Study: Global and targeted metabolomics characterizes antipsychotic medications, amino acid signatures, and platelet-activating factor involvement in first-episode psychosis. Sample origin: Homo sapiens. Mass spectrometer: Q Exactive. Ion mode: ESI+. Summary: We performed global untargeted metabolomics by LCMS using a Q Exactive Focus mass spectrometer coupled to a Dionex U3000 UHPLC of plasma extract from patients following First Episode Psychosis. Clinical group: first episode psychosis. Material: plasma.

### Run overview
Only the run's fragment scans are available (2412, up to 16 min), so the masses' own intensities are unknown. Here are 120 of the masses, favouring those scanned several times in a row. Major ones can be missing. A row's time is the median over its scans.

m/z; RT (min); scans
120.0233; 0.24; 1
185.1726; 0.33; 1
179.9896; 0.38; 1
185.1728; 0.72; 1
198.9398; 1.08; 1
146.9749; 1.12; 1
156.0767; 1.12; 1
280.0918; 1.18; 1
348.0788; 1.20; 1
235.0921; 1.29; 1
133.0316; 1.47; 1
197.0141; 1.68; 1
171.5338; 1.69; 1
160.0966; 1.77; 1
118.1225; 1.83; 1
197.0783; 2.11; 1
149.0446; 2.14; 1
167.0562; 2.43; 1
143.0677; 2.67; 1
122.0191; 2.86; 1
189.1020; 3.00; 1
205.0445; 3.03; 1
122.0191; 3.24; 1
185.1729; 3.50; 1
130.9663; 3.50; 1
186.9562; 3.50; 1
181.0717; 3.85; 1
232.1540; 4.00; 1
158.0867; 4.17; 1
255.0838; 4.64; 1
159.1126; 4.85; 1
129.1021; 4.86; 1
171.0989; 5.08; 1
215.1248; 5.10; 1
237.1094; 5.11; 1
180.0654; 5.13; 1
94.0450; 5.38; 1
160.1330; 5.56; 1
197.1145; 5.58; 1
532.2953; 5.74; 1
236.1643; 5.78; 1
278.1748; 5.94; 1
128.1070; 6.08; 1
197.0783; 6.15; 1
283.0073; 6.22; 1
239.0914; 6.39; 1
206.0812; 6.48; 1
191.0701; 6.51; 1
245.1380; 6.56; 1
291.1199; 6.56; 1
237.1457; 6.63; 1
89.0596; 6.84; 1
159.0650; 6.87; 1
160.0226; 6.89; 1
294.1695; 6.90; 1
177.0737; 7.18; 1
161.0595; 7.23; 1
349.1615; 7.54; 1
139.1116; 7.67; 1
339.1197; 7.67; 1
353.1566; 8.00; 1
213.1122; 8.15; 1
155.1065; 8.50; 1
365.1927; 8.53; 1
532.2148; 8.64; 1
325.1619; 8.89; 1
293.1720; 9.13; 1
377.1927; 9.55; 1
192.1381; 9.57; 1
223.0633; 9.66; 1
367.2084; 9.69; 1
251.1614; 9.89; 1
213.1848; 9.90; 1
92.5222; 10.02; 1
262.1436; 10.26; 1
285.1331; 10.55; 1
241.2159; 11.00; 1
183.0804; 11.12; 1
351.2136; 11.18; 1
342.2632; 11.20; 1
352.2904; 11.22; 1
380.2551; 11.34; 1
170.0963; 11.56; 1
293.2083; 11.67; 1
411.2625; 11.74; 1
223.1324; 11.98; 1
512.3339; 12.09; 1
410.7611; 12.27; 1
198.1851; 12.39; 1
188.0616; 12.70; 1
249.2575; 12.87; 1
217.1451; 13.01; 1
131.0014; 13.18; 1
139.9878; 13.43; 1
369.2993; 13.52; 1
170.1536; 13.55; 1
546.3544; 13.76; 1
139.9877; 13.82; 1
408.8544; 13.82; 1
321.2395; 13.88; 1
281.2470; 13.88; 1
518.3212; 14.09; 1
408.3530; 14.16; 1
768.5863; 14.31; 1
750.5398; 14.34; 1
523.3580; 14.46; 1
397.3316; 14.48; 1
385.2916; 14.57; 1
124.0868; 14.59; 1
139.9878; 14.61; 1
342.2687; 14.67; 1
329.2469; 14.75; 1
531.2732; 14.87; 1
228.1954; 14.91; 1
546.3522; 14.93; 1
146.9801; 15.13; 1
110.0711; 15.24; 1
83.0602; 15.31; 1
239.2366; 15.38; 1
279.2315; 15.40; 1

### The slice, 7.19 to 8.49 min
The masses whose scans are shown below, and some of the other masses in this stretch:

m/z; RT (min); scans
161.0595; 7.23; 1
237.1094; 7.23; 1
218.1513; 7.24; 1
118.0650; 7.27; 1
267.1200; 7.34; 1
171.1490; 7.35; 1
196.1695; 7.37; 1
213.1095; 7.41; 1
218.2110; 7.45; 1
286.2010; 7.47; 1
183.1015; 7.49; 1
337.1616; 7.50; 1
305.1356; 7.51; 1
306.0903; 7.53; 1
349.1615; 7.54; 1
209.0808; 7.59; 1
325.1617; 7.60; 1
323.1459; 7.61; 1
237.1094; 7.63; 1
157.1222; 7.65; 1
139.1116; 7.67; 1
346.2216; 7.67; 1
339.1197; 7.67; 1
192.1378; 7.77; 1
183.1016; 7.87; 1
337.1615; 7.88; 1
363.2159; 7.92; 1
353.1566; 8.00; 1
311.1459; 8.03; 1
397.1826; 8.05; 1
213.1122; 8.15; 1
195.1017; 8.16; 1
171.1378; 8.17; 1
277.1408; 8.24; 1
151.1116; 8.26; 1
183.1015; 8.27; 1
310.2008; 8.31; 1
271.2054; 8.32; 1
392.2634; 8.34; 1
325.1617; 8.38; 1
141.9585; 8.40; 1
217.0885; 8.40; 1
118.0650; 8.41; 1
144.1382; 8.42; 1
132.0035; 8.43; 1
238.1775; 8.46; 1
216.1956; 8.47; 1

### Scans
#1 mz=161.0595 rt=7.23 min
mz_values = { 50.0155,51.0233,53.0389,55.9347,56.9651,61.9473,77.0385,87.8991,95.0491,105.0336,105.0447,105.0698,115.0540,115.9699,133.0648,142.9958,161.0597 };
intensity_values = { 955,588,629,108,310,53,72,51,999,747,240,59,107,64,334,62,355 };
Ion formula C10H9O2+; adduct and structure open.
Peak assignments: 50.0155 C4H2+•; 51.0233 C4H3+; 53.0389 C4H5+; 77.0385 C6H5+ loss of C4H4O2; 95.0491 C6H7O+ loss of C4H2O; 105.0336 C7H5O+ loss of C3H4O; 105.0698 C8H9+ loss of C2O2; 115.0540 C9H7+ loss of CH2O2; 133.0648 C9H9O+ loss of CO; 161.0597 precursor

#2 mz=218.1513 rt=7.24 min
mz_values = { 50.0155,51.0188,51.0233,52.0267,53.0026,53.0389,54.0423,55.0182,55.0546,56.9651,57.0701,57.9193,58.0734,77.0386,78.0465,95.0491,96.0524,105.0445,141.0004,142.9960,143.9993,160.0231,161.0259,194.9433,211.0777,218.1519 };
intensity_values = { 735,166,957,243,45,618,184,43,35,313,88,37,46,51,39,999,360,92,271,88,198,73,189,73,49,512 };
Ion formula C12H21NNaO+; adduct and structure open. Another ion of the same compound would help confirm this.
Peak assignments: 50.0155 C4H2+•; 51.0233 C4H3+; 53.0026 C3HO+; 53.0389 C4H5+; 55.0182 C3H3O+; 57.0701 C4H9+; 77.0386 C6H5+; 95.0491 C6H7O+; 218.1519 precursor

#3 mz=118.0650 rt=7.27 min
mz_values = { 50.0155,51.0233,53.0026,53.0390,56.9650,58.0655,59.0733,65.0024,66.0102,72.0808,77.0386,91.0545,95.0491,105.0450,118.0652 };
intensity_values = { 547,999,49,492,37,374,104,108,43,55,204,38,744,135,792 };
Ion formula C8H8N+; adduct and structure open.
Peak assignments: 50.0155 C4H2+•; 51.0233 C4H3+ loss of C4H5N; 53.0390 C4H5+ loss of C4H3N; 77.0386 C6H5+ loss of C2H3N; 118.0652 precursor

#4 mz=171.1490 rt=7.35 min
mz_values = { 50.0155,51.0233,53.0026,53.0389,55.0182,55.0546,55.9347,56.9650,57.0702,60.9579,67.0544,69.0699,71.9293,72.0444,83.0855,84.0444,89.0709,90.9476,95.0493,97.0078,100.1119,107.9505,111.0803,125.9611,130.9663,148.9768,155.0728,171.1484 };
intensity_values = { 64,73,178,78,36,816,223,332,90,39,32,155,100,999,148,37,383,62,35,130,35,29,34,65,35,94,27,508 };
Likely formula C9H18N2O ([M+H]+, ion C9H19N2O+).
Peak assignments: 51.0233 C4H3+; 53.0026 C3HO+; 53.0389 C4H5+; 55.0546 C4H7+; 57.0702 C4H9+; 69.0699 C5H9+; 72.0444 C3H6NO+ loss of C6H13N; 83.0855 C6H11+ loss of C3H8N2O; 89.0709 C3H9N2O+ loss of C6H10; 171.1484 precursor
Structure candidates for C9H18N2O [M+H]+, most likely first: 3-Cyclohexyl-1,1-dimethylurea, CN(C)C(=O)NC1CCCCC1, p=0.31; N,N,4,4,6-pentamethyl-5,6-dihydro-1,3-oxazin-2-amine, CC1CC(C)(C)N=C(N(C)C)O1, p=0.03; none of these, p=0.66

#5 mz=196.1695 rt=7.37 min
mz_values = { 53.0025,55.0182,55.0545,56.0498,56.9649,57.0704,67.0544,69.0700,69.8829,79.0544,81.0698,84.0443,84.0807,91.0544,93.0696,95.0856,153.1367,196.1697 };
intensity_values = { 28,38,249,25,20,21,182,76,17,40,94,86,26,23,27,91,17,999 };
Likely formula C12H21NO ([M+H]+, ion C12H22NO+).
Peak assignments: 53.0025 C3HO+; 55.0182 C3H3O+; 55.0545 C4H7+; 56.0498 C3H6N+; 57.0704 C4H9+; 67.0544 C5H7+; 69.0700 C5H9+; 79.0544 C6H7+; 81.0698 C6H9+; 84.0443 C4H6NO+; 84.0807 C5H10N+; 91.0544 C7H7+; 93.0696 C7H9+; 95.0856 C7H11+; 196.1697 precursor
Structure candidates for C12H21NO [M+H]+, most likely first: 5-[(E)-oct-1-enyl]pyrrolidin-2-one, CCCCCCC=CC1CCC(=O)N1, p=0.16; none of these, p=0.84

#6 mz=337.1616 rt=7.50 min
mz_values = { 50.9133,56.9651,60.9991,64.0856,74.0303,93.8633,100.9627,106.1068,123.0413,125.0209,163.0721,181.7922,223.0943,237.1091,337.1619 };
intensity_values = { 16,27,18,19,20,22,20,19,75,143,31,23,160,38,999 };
Likely formula C16H26O6 ([M+Na]+, ion C16H26NaO6+).
Peak assignments: 123.0413 C5H8NaO2+; 125.0209 C4H6NaO3+; 163.0721 C8H12NaO2+; 223.0943 C10H16NaO4+; 237.1091 C11H18NaO4+; 337.1619 precursor

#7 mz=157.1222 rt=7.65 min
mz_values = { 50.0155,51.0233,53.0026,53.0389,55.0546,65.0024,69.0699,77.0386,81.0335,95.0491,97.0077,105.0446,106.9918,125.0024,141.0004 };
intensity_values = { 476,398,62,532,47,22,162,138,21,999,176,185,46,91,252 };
Likely formula C9H16O2 ([M+H]+, ion C9H17O2+).
Peak assignments: 50.0155 C4H2+•; 51.0233 C4H3+; 53.0026 C3HO+; 53.0389 C4H5+; 55.0546 C4H7+; 69.0699 C5H9+ loss of C4H8O2; 77.0386 C6H5+; 95.0491 C6H7O+

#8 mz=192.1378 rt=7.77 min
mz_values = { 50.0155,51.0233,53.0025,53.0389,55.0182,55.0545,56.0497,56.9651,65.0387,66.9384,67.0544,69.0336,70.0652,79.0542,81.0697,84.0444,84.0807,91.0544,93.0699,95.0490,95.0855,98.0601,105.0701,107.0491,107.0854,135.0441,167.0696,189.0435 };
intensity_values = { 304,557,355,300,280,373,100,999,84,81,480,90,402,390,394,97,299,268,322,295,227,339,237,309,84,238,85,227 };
Ion formula C12H18NO+; adduct and structure open.
Peak assignments: 50.0155 C4H2+•; 51.0233 C4H3+; 53.0025 C3HO+; 53.0389 C4H5+; 55.0182 C3H3O+; 55.0545 C4H7+; 56.0497 C3H6N+; 65.0387 C5H5+; 67.0544 C5H7+; 69.0336 C4H5O+; 70.0652 C4H8N+; 79.0542 C6H7+; 81.0697 C6H9+; 84.0444 C4H6NO+; 84.0807 C5H10N+; 91.0544 C7H7+; 93.0699 C7H9+ loss of C5H9NO; 95.0490 C6H7O+ loss of C6H11N; 95.0855 C7H11+ loss of C5H7NO; 98.0601 C5H8NO+ loss of C7H10; 105.0701 C8H9+ loss of C4H9NO; 107.0491 C7H7O+ loss of C5H11N; 107.0854 C8H11+ loss of C4H7NO

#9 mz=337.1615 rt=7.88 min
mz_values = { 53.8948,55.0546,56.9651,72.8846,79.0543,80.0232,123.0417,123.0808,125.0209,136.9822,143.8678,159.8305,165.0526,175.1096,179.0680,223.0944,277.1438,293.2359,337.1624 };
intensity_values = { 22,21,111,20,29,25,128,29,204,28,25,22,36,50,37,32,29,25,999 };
Likely formula C16H26O6 ([M+Na]+, ion C16H26NaO6+).
Peak assignments: 55.0546 C4H7+; 79.0543 C6H7+; 123.0417 C5H8NaO2+; 123.0808 C8H11O+; 125.0209 C4H6NaO3+; 165.0526 C7H10NaO3+; 175.1096 C10H16NaO+; 179.0680 C8H12NaO3+; 223.0944 C10H16NaO4+; 277.1438 C16H21O4+; 337.1624 precursor

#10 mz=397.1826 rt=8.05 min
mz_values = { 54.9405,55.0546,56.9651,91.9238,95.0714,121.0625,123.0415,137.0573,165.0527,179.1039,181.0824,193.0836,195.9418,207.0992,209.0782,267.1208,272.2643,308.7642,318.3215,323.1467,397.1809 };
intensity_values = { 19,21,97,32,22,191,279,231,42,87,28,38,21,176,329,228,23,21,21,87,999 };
Likely formula C18H30O8 ([M+Na]+, ion C18H30NaO8+).
Peak assignments: 55.0546 C4H7+; 121.0625 C6H10NaO+; 123.0415 C5H8NaO2+; 137.0573 C6H10NaO2+; 165.0527 C7H10NaO3+; 179.1039 C9H16NaO2+; 181.0824 C8H14NaO3+; 193.0836 C9H14NaO3+; 207.0992 C10H16NaO3+; 209.0782 C9H14NaO4+; 267.1208 C12H20NaO5+; 323.1467 C15H24NaO6+ loss of C3H6O2; 397.1809 precursor

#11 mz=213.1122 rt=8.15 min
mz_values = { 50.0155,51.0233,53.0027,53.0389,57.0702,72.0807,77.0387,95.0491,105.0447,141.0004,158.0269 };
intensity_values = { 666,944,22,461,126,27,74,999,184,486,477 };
Best ion formula, uncertain: C11H17O4+. Another ion of the same compound would help confirm this.
Peak assignments: 50.0155 C4H2+•; 51.0233 C4H3+; 53.0389 C4H5+; 57.0702 C4H9+; 77.0387 C6H5+; 95.0491 C6H7O+

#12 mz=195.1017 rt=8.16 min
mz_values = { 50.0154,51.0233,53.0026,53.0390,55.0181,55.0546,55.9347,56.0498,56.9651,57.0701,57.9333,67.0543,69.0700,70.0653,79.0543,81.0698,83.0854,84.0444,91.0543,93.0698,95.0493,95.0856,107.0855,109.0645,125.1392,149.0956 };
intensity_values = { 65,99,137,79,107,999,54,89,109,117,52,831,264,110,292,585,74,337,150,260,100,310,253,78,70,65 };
Small ions: 107.0855 C8H11+, 95.0856 C7H11+, 95.0493 C6H7O+, 93.0698 C7H9+, 91.0543 C7H7+, 83.0854 C6H11+, 81.0698 C6H9+, 79.0543 C6H7+, 70.0653 C4H8N+, 69.0700 C5H9+, 67.0543 C5H7+, 57.0701 C4H9+, 56.0498 C3H6N+, 55.0546 C4H7+, 55.0181 C3H3O+, 53.0390 C4H5+, 51.0233 C4H3+. No formula scored well. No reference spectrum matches.

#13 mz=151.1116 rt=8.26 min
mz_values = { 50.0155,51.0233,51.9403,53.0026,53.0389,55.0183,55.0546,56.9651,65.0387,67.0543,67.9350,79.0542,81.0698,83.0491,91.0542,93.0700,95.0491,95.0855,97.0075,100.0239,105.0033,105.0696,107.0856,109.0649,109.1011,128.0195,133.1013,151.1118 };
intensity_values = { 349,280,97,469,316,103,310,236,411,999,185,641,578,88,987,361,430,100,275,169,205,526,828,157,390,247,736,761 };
Likely formula C10H14O ([M+H]+, ion C10H15O+).
Peak assignments: 50.0155 C4H2+•; 51.0233 C4H3+; 53.0026 C3HO+ loss of C7H14; 53.0389 C4H5+ loss of C6H10O; 55.0183 C3H3O+ loss of C7H12; 55.0546 C4H7+ loss of C6H8O; 65.0387 C5H5+ loss of C5H10O; 67.0543 C5H7+ loss of C5H8O; 79.0542 C6H7+ loss of C4H8O; 81.0698 C6H9+ loss of C4H6O; 83.0491 C5H7O+ loss of C5H8; 91.0542 C7H7+ loss of C3H8O; 93.0700 C7H9+ loss of C3H6O; 95.0491 C6H7O+ loss of C4H8; 95.0855 C7H11+ loss of C3H4O; 105.0696 C8H9+ loss of C2H6O; 107.0856 C8H11+ loss of C2H4O; 109.0649 C7H9O+ loss of C3H6; 109.1011 C8H13+ loss of C2H2O; 133.1013 C10H13+ loss of H2O; 151.1118 precursor

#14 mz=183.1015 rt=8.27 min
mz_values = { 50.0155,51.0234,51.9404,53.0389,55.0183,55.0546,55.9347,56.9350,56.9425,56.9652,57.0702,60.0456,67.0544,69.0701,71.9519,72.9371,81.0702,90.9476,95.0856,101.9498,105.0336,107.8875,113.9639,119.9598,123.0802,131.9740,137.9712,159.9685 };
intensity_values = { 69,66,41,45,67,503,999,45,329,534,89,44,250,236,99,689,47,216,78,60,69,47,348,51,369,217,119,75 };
Best ion formula, uncertain: C10H15O3+. Some main peaks are unassigned, so the spectrum may be mixed.

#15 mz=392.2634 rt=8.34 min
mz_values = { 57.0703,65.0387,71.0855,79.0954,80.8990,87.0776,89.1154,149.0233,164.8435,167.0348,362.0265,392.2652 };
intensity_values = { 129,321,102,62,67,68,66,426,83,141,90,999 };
Best ion formula, uncertain: C19H38NO7+. This spectrum alone may not be enough to confirm it.
Peak assignments: 57.0703 C4H9+; 65.0387 C5H5+; 71.0855 C5H11+; 149.0233 C8H5O3+; 392.2652 precursor

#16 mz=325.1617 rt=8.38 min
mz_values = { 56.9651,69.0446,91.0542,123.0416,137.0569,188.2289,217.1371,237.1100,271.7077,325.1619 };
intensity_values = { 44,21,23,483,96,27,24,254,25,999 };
Best ion formula, uncertain: C15H26NaO6+.
Peak assignments: 91.0542 C7H7+; 123.0416 C5H8NaO2+; 137.0569 C6H10NaO2+; 237.1100 C11H18NaO4+ loss of C4H8O2; 325.1619 precursor
Structure candidates for C15H26O6 [M+Na]+, most likely first: Tributyrin (C4:0), CCCC(=O)OCC(COC(=O)CCC)OC(=O)CCC, p=0.11; none of these, p=0.89

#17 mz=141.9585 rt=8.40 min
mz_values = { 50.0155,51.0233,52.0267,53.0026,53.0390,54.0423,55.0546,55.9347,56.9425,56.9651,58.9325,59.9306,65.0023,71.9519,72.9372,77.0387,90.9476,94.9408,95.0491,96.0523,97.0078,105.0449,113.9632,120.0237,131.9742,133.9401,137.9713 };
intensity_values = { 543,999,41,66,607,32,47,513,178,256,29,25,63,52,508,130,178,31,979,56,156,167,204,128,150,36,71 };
Reads as iron adduct ion (FeC3H4NO2+).

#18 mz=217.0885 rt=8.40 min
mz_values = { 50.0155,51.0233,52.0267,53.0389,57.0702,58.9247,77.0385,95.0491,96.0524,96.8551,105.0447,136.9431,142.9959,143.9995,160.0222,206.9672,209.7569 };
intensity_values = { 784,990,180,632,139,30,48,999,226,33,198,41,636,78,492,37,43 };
Small ions: 95.0491 C6H7O+, 57.0702 C4H9+, 53.0389 C4H5+, 51.0233 C4H3+. Tentative formulas, best first: C10H17O3S+ 0.20. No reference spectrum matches.

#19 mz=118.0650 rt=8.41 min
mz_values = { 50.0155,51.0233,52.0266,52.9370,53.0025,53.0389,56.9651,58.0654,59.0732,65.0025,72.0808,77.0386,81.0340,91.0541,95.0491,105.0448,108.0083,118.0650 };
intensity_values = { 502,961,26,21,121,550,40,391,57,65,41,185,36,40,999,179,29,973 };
Ion formula C8H8N+; adduct and structure open.
Peak assignments: 50.0155 C4H2+•; 51.0233 C4H3+ loss of C4H5N; 53.0389 C4H5+ loss of C4H3N; 77.0386 C6H5+ loss of C2H3N; 91.0541 C7H7+ loss of HCN; 118.0650 precursor

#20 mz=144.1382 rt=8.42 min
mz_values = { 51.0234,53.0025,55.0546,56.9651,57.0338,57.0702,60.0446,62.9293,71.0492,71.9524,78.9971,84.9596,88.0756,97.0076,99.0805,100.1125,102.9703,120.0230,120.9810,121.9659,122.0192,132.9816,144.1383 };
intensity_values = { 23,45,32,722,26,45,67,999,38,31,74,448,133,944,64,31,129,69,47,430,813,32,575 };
Likely formula C8H17NO ([M+H]+, ion C8H18NO+). Some main peaks are unassigned, so the spectrum may be mixed.

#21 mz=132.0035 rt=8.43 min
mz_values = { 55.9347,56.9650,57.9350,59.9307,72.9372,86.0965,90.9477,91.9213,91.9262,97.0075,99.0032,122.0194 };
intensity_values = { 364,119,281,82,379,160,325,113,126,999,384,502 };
Likely inorganic or metal-containing ion. A better scan would help confirm this.

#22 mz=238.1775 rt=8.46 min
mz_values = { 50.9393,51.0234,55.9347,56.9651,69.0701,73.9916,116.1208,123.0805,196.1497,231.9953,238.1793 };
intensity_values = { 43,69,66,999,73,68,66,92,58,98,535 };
Small ions: 69.0701 C5H9+. No formula scored well. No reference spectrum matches.

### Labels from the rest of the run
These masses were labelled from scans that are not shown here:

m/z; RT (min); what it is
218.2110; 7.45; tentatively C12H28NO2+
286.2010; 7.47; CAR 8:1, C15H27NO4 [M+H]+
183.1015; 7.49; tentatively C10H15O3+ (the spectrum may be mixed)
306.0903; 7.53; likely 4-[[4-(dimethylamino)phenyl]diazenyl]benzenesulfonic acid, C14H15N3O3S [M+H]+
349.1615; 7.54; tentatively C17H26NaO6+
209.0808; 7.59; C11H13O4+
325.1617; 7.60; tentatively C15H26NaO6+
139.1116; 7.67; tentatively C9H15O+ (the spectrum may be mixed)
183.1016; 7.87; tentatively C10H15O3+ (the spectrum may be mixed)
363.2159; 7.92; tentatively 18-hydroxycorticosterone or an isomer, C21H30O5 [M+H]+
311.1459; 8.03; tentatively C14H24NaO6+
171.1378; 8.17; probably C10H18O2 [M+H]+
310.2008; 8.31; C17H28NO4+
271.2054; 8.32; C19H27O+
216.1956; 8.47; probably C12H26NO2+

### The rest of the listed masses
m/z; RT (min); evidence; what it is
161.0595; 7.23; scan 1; C10H9O2+
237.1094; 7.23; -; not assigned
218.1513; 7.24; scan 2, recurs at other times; probably C12H21NNaO+ (perhaps background, or a peak's tail)
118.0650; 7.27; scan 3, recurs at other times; C8H8N+ (perhaps background, or a peak's tail)
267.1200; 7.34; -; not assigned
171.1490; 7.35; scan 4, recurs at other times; probably C9H18N2O [M+H]+ (perhaps background, or a peak's tail)
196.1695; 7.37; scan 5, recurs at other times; probably C12H21NO [M+H]+ (perhaps background, or a peak's tail)
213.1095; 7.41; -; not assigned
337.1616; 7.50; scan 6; probably C16H26O6 [M+Na]+
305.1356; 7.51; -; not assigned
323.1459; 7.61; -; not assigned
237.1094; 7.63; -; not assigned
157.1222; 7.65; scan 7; probably C9H16O2 [M+H]+
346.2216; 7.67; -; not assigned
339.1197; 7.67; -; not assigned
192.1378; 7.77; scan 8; C12H18NO+
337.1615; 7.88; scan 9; probably C16H26O6 [M+Na]+
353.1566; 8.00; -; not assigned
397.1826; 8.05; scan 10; probably C18H30O8 [M+Na]+
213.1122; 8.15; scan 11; tentatively C11H17O4+
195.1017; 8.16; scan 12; not assigned
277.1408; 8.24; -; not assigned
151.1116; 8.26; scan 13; probably C10H14O [M+H]+
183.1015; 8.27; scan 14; tentatively C10H15O3+ (the spectrum may be mixed)
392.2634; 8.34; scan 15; tentatively C19H38NO7+
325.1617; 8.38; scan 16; tentatively C15H26NaO6+
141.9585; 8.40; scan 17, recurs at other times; probably an iron adduct ion (perhaps background, or a peak's tail)
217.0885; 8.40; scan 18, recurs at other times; not assigned (perhaps background, or a peak's tail)
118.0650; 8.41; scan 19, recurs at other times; C8H8N+ (perhaps background, or a peak's tail)
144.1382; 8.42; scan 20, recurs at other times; probably C8H17NO [M+H]+ (the spectrum may be mixed) (perhaps background, or a peak's tail)
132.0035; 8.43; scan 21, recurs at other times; probably an inorganic or metal-containing ion (perhaps background, or a peak's tail)
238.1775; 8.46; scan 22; not assigned